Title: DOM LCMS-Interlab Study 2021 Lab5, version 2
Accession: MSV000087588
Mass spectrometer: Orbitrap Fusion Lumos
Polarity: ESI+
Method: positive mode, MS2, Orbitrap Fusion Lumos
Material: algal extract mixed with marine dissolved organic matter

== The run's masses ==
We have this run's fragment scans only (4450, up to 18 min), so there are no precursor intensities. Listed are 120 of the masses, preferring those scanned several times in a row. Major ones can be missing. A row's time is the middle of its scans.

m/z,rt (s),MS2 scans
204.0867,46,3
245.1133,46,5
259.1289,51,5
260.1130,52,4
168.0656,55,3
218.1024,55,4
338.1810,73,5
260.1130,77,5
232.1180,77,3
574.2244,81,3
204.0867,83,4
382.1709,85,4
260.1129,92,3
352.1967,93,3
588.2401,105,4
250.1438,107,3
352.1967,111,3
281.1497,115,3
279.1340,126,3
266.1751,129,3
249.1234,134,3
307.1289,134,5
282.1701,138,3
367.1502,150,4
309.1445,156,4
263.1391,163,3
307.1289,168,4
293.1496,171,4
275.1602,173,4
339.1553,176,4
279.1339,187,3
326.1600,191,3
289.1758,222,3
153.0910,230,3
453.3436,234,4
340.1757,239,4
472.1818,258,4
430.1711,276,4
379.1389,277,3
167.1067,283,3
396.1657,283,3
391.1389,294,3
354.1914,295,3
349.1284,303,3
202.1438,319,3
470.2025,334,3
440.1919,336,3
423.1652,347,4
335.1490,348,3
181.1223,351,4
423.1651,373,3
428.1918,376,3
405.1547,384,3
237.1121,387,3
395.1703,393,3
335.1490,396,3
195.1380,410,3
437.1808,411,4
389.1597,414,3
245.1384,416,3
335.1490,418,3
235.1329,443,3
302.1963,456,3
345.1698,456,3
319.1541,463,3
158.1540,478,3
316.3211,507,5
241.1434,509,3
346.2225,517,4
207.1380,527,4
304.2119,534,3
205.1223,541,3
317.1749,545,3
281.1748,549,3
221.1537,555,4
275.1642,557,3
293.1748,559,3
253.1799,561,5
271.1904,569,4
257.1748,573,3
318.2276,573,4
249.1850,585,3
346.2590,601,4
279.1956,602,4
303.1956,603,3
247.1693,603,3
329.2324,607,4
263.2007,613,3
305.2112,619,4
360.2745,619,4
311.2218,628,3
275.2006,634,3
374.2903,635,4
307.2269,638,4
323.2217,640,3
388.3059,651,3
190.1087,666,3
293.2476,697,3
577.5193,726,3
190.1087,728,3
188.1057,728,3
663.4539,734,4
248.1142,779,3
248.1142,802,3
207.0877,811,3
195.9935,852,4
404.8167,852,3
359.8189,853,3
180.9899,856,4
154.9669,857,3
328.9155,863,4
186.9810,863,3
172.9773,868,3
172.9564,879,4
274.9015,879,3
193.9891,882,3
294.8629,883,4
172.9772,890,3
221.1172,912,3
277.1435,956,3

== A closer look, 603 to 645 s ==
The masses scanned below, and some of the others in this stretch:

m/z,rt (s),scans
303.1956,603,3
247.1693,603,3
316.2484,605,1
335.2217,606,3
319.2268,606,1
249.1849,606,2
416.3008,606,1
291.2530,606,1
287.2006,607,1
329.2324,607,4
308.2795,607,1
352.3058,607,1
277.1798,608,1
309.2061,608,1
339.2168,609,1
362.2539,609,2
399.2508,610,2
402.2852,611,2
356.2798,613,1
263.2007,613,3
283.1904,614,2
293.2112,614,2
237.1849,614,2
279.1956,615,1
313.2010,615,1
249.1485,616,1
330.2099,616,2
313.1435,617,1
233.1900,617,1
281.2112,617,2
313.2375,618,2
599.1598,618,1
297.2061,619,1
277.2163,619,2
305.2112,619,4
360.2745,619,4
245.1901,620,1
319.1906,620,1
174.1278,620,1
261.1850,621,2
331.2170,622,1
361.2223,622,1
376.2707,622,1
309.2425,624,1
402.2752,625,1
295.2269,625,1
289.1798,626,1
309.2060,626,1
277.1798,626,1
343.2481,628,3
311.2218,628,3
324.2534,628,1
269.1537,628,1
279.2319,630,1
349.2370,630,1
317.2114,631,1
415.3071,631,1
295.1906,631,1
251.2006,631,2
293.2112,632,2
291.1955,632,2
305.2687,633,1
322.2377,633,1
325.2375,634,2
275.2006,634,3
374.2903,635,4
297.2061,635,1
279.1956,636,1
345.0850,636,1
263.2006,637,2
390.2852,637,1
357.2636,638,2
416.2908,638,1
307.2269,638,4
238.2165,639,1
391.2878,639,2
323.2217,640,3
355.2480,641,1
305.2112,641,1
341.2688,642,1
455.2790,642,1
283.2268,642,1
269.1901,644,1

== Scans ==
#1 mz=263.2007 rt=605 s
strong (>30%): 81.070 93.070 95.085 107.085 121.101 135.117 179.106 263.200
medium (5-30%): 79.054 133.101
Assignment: Ion formula C17H27O2+; adduct and structure open.
Fragment ions:
- 79.054 C6H7+
- 81.070 C6H9+
- 93.070 C7H9+
- 95.085 C7H11+
- 107.085 C8H11+
- 121.101 C9H13+
- 133.101 C10H13+
- 135.117 C10H15+
- 179.106 C11H15O2+ loss of C6H12
- 263.200 precursor

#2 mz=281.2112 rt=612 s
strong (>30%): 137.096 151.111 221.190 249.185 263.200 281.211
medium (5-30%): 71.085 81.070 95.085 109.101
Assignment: Ion formula C17H29O3+; adduct and structure open.
Fragment ions:
- 71.085 C5H11+
- 81.070 C6H9+
- 95.085 C7H11+
- 109.101 C8H13+
- 137.096 C9H13O+
- 151.111 C10H15O+
- 221.190 C15H25O+ loss of C2H4O2
- 249.185 C16H25O2+ loss of CH4O
- 263.200 C17H27O2+ loss of H2O
- 281.211 precursor

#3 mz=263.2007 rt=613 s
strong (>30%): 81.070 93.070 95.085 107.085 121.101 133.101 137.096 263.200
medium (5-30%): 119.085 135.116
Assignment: Ion formula C17H27O2+; adduct and structure open.
Fragment ions:
- 81.070 C6H9+
- 93.070 C7H9+
- 95.085 C7H11+
- 107.085 C8H11+
- 119.085 C9H11+
- 121.101 C9H13+
- 133.101 C10H13+
- 135.116 C10H15+
- 137.096 C9H13O+
- 263.200 precursor

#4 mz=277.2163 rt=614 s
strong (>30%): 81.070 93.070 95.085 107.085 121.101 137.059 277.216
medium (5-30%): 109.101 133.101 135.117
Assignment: Ion formula C18H29O2+; adduct and structure open.
Fragment ions:
- 81.070 C6H9+
- 93.070 C7H9+
- 95.085 C7H11+
- 107.085 C8H11+
- 109.101 C8H13+
- 121.101 C9H13+
- 133.101 C10H13+
- 135.117 C10H15+
- 137.059 C8H9O2+
- 277.216 precursor

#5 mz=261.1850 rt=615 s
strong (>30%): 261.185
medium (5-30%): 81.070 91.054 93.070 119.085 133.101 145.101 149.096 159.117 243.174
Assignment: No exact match. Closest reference: Walleminone, C=C1CC(O)C(O)C(C)C(=O)CC2C1CC2(C)C ([M+H-H2O]+ 235.1693), shifted by +26.0157 (+C2H2). (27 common, 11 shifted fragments) That gives C17H25O2+. Probably C2H2 more (two carbons and a double bond); the site is not known. The link is tentative.
Fragment ions:
- 81.070 C6H9+
- 91.054 C7H7+
- 93.070 C7H9+
- 119.085 C9H11+
- 133.101 C10H13+
- 145.101 C11H13+
- 149.096 C10H13O+
- 159.117 C12H15+
- 243.174 C17H23O+ loss of H2O
- 261.185 precursor

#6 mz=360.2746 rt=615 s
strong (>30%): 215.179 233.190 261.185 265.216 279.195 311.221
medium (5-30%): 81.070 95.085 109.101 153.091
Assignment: Ion formula C19H38NO5+; adduct and structure open.
Fragment ions:
- 81.070 C6H9+
- 95.085 C7H11+
- 109.101 C8H13+
- 153.091 C9H13O2+
- 215.179 C16H23+
- 233.190 C16H25O+
- 261.185 C17H25O2+
- 265.216 C17H29O2+
- 279.195 C17H27O3+
- 311.221 C18H31O4+

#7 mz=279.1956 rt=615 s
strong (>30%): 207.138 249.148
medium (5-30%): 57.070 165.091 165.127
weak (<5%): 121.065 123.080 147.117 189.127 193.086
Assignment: Ion formula C17H27O3+; adduct and structure open.
Fragment ions:
- 57.070 C4H9+
- 165.091 C10H13O2+
- 165.127 C11H17O+
- 207.138 C13H19O2+ loss of C4H8O
- 249.148 C15H21O3+ loss of C2H6

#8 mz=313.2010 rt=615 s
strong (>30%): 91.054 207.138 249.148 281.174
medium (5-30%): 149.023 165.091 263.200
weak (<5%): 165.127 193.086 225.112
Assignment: Ion C17H29O5+, likely [M+H]+ of C17H28O5; structure open.
Fragment ions:
- 91.054 C7H7+
- 149.023 C8H5O3+
- 165.091 C10H13O2+
- 165.127 C11H17O+
- 207.138 C13H19O2+
- 249.148 C15H21O3+
- 281.174 C16H25O4+ loss of CH4O

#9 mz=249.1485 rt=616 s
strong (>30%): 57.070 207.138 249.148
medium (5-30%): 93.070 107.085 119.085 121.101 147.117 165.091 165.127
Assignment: Ion formula C15H21O3+; adduct and structure open.
Fragment ions:
- 57.070 C4H9+
- 93.070 C7H9+
- 107.085 C8H11+
- 119.085 C9H11+
- 121.101 C9H13+
- 147.117 C11H15+
- 165.091 C10H13O2+ loss of C5H8O
- 165.127 C11H17O+ loss of C4H4O2
- 207.138 C13H19O2+ loss of C2H2O
- 249.148 precursor

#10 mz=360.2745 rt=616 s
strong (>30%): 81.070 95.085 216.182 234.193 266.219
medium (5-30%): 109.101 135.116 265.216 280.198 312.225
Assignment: Ion C19H38NO5+, likely [M+NH4]+ of C19H34O5; structure open. Much of the strong signal is not assigned to this ion.

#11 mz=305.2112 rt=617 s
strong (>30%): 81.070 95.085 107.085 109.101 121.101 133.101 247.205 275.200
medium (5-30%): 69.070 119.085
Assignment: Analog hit: FA 18:2;O3 | [M+H-2H2O]+ | delta +12.0000 | +C. 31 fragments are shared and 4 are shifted. Ion formula C19H29O3+. The scaffold is a hypothesis.
Fragment ions:
- 69.070 C5H9+
- 81.070 C6H9+
- 95.085 C7H11+
- 107.085 C8H11+
- 109.101 C8H13+
- 119.085 C9H11+
- 121.101 C9H13+
- 133.101 C10H13+
- 247.205 C17H27O+ loss of C2H2O2
- 275.200 C18H27O2+ loss of CH2O

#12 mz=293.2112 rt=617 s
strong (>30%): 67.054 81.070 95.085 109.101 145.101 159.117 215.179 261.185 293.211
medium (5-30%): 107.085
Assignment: Ion formula C18H29O3+; adduct and structure open.
Fragment ions:
- 67.054 C5H7+
- 81.070 C6H9+
- 95.085 C7H11+
- 107.085 C8H11+
- 109.101 C8H13+
- 145.101 C11H13+
- 159.117 C12H15+
- 215.179 C16H23+ loss of C2H6O3
- 261.185 C17H25O2+ loss of CH4O
- 293.211 precursor

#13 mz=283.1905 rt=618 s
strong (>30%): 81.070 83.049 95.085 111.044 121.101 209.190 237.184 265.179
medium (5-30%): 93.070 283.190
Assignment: Ion formula C16H27O4+; adduct and structure open.
Fragment ions:
- 81.070 C6H9+
- 83.049 C5H7O+
- 93.070 C7H9+
- 95.085 C7H11+
- 111.044 C6H7O2+
- 121.101 C9H13+
- 209.190 C14H25O+ loss of C2H2O3
- 237.184 C15H25O2+ loss of CH2O2
- 265.179 C16H25O3+ loss of H2O
- 283.190 precursor

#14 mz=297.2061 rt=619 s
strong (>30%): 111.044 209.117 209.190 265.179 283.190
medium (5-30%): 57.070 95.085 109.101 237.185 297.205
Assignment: Ion formula C17H29O4+; adduct and structure open.
Fragment ions:
- 57.070 C4H9+
- 95.085 C7H11+
- 109.101 C8H13+
- 111.044 C6H7O2+
- 209.117 C12H17O3+ loss of C5H12O
- 209.190 C14H25O+ loss of C3H4O3
- 237.185 C15H25O2+ loss of C2H4O2
- 265.179 C16H25O3+ loss of CH4O
- 283.190 C16H27O4+ loss of CH2
- 297.205 precursor

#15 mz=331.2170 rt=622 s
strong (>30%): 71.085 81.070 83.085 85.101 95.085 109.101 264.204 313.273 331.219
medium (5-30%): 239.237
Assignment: Fragments with one fitting formula: 109.101 C8H13+, 95.085 C7H11+, 85.101 C6H13+, 83.085 C6H11+, 81.070 C6H9+, 71.085 C5H11+. No confident formula. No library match.

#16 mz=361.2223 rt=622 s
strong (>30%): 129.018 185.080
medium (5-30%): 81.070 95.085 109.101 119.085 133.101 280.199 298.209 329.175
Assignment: [M+H]+ of C18H32O7; best candidate, uncertain: Tributyl citrate, CCCCOC(=O)CC(O)(CC(=O)OCCCC)C(=O)OCCCC.
Candidates for C18H32O7 [M+H]+, with the chance of each:
- Tributyl citrate, CCCCOC(=O)CC(O)(CC(=O)OCCCC)C(=O)OCCCC: 61%
- not listed: 39%
Fragment ions:
- 81.070 C6H9+
- 95.085 C7H11+
- 109.101 C8H13+
- 119.085 C9H11+
- 129.018 C5H5O4+
- 133.101 C10H13+
- 185.080 C9H13O4+

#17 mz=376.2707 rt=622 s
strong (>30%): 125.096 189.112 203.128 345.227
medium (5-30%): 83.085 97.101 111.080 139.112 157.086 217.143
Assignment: Ion C19H38NO6+, likely [M+NH4]+ of C19H34O6; structure open.
Fragment ions:
- 83.085 C6H11+
- 97.101 C7H13+
- 111.080 C7H11O+
- 125.096 C8H13O+
- 139.112 C9H15O+
- 157.086 C8H13O3+
- 189.112 C9H17O4+
- 203.128 C10H19O4+
- 217.143 C11H21O4+
- 345.227 C18H33O6+ loss of CH5N

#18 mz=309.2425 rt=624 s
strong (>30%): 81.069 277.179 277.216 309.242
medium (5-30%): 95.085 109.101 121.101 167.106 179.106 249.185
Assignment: Ion formula C19H33O3+; adduct and structure open.
Fragment ions:
- 81.069 C6H9+
- 95.085 C7H11+
- 109.101 C8H13+
- 121.101 C9H13+
- 167.106 C10H15O2+
- 179.106 C11H15O2+
- 249.185 C16H25O2+ loss of C3H8O
- 277.216 C18H29O2+ loss of CH4O
- 309.242 precursor

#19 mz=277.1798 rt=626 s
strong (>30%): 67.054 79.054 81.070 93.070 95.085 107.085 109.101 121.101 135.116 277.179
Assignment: Ion formula C17H25O3+; adduct and structure open. A better scan would help confirm this.
Fragment ions:
- 67.054 C5H7+
- 79.054 C6H7+
- 81.070 C6H9+
- 93.070 C7H9+
- 95.085 C7H11+
- 107.085 C8H11+
- 109.101 C8H13+
- 121.101 C9H13+
- 135.116 C10H15+
- 277.179 precursor

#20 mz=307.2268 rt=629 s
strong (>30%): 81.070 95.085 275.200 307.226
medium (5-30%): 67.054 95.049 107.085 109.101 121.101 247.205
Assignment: Ion formula C19H31O3+; adduct and structure open.
Fragment ions:
- 67.054 C5H7+
- 81.070 C6H9+
- 95.049 C6H7O+
- 95.085 C7H11+
- 107.085 C8H11+
- 109.101 C8H13+
- 121.101 C9H13+
- 247.205 C17H27O+ loss of C2H4O2
- 275.200 C18H27O2+ loss of CH4O
- 307.226 precursor

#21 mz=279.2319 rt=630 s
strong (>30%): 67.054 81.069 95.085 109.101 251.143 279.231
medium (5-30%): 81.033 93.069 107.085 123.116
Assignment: Ion formula C18H31O2+; adduct and structure open.
Fragment ions:
- 67.054 C5H7+
- 81.033 C5H5O+
- 81.069 C6H9+
- 93.069 C7H9+
- 95.085 C7H11+
- 107.085 C8H11+
- 109.101 C8H13+
- 123.116 C9H15+
- 279.231 precursor

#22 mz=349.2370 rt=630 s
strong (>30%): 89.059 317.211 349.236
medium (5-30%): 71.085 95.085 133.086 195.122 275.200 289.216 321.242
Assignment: Ion C21H33O4+, likely [M+H]+ of C21H32O4; structure open.
Fragment ions:
- 71.085 C5H11+
- 95.085 C7H11+
- 275.200 C18H27O2+ loss of C3H6O2
- 289.216 C19H29O2+ loss of C2H4O2
- 317.211 C20H29O3+ loss of CH4O
- 321.242 C20H33O3+ loss of CO
- 349.236 precursor

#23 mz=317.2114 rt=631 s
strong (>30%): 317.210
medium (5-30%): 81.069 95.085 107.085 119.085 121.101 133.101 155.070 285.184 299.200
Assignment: Ion formula C20H29O3+; adduct and structure open.
Fragment ions:
- 81.069 C6H9+
- 95.085 C7H11+
- 107.085 C8H11+
- 119.085 C9H11+
- 121.101 C9H13+
- 133.101 C10H13+
- 155.070 C8H11O3+
- 285.184 C19H25O2+ loss of CH4O
- 299.200 C20H27O2+ loss of H2O
- 317.210 precursor

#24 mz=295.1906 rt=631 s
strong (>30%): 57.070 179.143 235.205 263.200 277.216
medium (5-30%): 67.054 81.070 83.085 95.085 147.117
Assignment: Ion C17H27O4+, likely [M+H]+ of C17H26O4; structure open.
Fragment ions:
- 57.070 C4H9+
- 67.054 C5H7+
- 81.070 C6H9+
- 83.085 C6H11+
- 95.085 C7H11+
- 147.117 C11H15+
- 179.143 C12H19O+

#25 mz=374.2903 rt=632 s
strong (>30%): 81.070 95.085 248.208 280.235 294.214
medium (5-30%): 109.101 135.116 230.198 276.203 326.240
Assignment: Ion C20H40NO5+, likely [M+NH4]+ of C20H36O5; structure open. Much of the strong signal is not assigned to this ion.

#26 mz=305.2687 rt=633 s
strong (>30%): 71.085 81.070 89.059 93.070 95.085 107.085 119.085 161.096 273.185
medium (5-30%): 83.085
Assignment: Ion C17H37O4+, likely [M+H]+ of C17H36O4; structure open.
Candidates for C17H36O4 [M+H]+, with the chance of each:
- 2-[2-(2-undecoxyethoxy)ethoxy]ethanol, CCCCCCCCCCCOCCOCCOCCO: 27%
- not listed: 73%
Fragment ions:
- 71.085 C5H11+
- 81.070 C6H9+
- 83.085 C6H11+
- 93.070 C7H9+
- 95.085 C7H11+
- 107.085 C8H11+
- 119.085 C9H11+

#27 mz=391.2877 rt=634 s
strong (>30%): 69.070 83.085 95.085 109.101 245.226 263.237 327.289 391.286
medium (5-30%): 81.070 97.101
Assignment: Tentative composition C20H40NO6+. What was isolated is the M+1 isotope of that ion.

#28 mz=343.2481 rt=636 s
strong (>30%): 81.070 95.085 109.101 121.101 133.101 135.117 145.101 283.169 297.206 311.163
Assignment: Ion C19H35O5+, likely [M+H]+ of C19H34O5; structure open.
Fragment ions:
- 81.070 C6H9+
- 95.085 C7H11+
- 109.101 C8H13+
- 121.101 C9H13+
- 133.101 C10H13+
- 135.117 C10H15+
- 145.101 C11H13+
- 297.206 C17H29O4+ loss of C2H6O

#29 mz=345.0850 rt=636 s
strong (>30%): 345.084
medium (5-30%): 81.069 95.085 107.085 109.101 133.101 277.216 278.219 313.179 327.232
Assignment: Fragments with one fitting formula: 133.101 C10H13+, 109.101 C8H13+, 107.085 C8H11+, 95.085 C7H11+, 81.069 C6H9+. No confident formula. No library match.

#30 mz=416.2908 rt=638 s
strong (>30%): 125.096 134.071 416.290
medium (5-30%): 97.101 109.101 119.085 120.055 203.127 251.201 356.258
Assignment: Tentative formulas, best first: C24H38N3O3+, score 0.76. If right, neutral C24H37N3O3, [M+H]+. Under C24H38N3O3+: assigned ions: 356.258 C23H34NO2+, 251.201 C16H27O2+, 134.071 C7H8N3+, 125.096 C8H13O+, 120.055 C6H6N3+, 119.085 C9H11+, 109.101 C8H13+, 97.101 C7H13+. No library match.

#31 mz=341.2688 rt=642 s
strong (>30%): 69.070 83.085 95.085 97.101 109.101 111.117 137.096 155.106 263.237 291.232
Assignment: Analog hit: FA 18:1;O methyl ester | [M+H-H2O]+ | delta +46.0055 | +CH2O2. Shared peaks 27, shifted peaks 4. That gives C20H37O4+. The scaffold is a hypothesis.
Fragment ions:
- 69.070 C5H9+
- 83.085 C6H11+
- 95.085 C7H11+
- 97.101 C7H13+
- 109.101 C8H13+
- 111.117 C8H15+
- 137.096 C9H13O+
- 155.106 C9H15O2+
- 263.237 C18H31O+ loss of C2H6O3
- 291.232 C19H31O2+

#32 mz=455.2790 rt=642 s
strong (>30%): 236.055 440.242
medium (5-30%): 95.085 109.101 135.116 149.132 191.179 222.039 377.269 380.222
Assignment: Fragments with one fitting formula: 149.132 C11H17+, 135.116 C10H15+, 109.101 C8H13+, 95.085 C7H11+. No confident formula. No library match.

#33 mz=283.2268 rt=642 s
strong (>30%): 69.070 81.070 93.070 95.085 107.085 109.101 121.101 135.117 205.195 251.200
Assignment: Level 3: related to FA 18:2, with +O -CH2 (+1.9793 Da). 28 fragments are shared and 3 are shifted. That gives C17H30O3 ([M+H]+). The formula is firmer than the structure.
Fragment ions:
- 69.070 C5H9+
- 81.070 C6H9+
- 93.070 C7H9+
- 95.085 C7H11+
- 107.085 C8H11+
- 109.101 C8H13+
- 121.101 C9H13+
- 135.117 C10H15+

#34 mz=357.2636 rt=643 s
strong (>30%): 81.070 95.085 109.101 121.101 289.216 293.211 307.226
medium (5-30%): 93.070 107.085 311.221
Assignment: Appears at about the same time as scan 25, and together they fit one molecule, C20H36O5, as [M+NH4]+ there and [M+H]+ here. The ion is then C20H37O5+.
Fragment ions:
- 81.070 C6H9+
- 93.070 C7H9+
- 95.085 C7H11+
- 107.085 C8H11+
- 109.101 C8H13+
- 121.101 C9H13+
- 289.216 C19H29O2+
- 293.211 C18H29O3+
- 307.226 C19H31O3+
- 311.221 C18H31O4+ loss of C2H6O

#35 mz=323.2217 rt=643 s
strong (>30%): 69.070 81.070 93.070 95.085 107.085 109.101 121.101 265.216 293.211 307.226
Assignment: Ion formula C19H31O4+; adduct and structure open.
Fragment ions:
- 69.070 C5H9+
- 81.070 C6H9+
- 93.070 C7H9+
- 95.085 C7H11+
- 107.085 C8H11+
- 109.101 C8H13+
- 121.101 C9H13+
- 265.216 C17H29O2+ loss of C2H2O2
- 293.211 C18H29O3+ loss of CH2O

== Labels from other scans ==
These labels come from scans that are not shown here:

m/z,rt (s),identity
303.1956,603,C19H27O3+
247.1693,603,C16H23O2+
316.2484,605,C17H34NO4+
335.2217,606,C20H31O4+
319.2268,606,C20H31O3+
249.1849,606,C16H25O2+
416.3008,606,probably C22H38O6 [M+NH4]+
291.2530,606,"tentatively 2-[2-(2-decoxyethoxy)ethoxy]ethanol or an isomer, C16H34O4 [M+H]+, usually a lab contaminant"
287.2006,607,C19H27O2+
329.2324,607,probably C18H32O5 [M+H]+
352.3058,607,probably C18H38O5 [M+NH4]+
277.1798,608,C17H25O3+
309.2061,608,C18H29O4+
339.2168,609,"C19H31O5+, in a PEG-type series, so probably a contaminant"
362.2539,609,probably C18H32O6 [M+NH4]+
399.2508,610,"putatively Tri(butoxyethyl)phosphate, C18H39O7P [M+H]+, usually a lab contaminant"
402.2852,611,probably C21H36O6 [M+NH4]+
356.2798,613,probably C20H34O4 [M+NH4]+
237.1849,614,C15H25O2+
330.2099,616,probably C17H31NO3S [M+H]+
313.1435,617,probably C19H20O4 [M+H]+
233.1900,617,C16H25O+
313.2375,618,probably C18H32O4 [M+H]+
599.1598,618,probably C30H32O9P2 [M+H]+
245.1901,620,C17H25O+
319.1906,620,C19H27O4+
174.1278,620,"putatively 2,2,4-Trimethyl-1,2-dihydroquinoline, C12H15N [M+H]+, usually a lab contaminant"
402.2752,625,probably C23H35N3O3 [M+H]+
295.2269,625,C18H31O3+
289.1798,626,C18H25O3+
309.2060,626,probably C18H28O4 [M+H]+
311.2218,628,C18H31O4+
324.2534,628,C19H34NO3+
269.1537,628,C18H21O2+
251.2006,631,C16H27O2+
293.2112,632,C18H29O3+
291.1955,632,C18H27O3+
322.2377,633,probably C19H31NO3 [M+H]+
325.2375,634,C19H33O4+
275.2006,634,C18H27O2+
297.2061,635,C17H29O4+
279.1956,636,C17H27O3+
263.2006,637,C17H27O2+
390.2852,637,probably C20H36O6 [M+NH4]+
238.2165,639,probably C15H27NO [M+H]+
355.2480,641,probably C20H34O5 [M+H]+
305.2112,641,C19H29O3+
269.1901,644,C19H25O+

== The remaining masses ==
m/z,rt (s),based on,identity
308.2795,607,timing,"probably [M+NH4]+ of the molecule that gives 291.2530 (tentatively 2-[2-(2-decoxyethoxy)ethoxy]ethanol or an isomer), usually a lab contaminant"
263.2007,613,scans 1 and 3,C17H27O2+
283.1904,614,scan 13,C16H27O4+
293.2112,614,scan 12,C18H29O3+
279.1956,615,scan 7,C17H27O3+
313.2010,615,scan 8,probably C17H28O5 [M+H]+
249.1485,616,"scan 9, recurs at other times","C15H21O3+ (perhaps background, or a peak's tail)"
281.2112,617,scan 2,C17H29O3+
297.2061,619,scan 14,C17H29O4+
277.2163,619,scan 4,C18H29O2+
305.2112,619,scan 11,C19H29O3+
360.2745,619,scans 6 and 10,probably C19H34O5 [M+NH4]+ (the spectrum may be mixed)
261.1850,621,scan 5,C17H25O2+
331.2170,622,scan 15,unassigned
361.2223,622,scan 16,"tentatively Tributyl citrate, C18H32O7 [M+H]+, usually a lab contaminant"
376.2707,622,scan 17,probably C19H34O6 [M+NH4]+
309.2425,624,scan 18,C19H33O3+
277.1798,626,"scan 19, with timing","probably [M+H-H2O]+ of the molecule that gives 295.1906 (C17H26O4), in a PEG-type series, so probably a contaminant"
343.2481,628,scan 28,probably C19H34O5 [M+H]+
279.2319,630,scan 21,C18H31O2+
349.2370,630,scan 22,probably C21H32O4 [M+H]+
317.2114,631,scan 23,C20H29O3+
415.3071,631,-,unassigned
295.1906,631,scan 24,"probably C17H26O4 [M+H]+, in a PEG-type series, so probably a contaminant"
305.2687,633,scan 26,probably C17H36O4 [M+H]+
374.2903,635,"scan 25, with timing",probably [M+NH4]+ of the molecule that gives 357.2636 (C20H36O5)
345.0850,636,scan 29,unassigned
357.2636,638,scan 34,probably C20H36O5 [M+H]+
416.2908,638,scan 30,unassigned
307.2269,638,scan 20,C19H31O3+
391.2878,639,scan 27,perhaps an isotope peak of C20H40NO6+
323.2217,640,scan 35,C19H31O4+
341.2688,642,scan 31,C20H37O4+
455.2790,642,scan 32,unassigned
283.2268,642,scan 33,probably C17H30O3 [M+H]+

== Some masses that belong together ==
- At 606 s, 2 masses probably come from one molecule, tentatively 2-[2-(2-decoxyethoxy)ethoxy]ethanol or an isomer (C16H34O4), usually a lab contaminant: 291.2530 [M+H]+ and 308.2795 [M+NH4]+.
- At 631 s, 2 masses probably come from one molecule, C17H26O4, in a PEG-type series, so probably a contaminant: 295.1906 [M+H]+ and 277.1798 [M+H-H2O]+.
- At 638 s, 2 masses probably come from one molecule, C20H36O5: 357.2636 [M+H]+ and 374.2903 [M+NH4]+.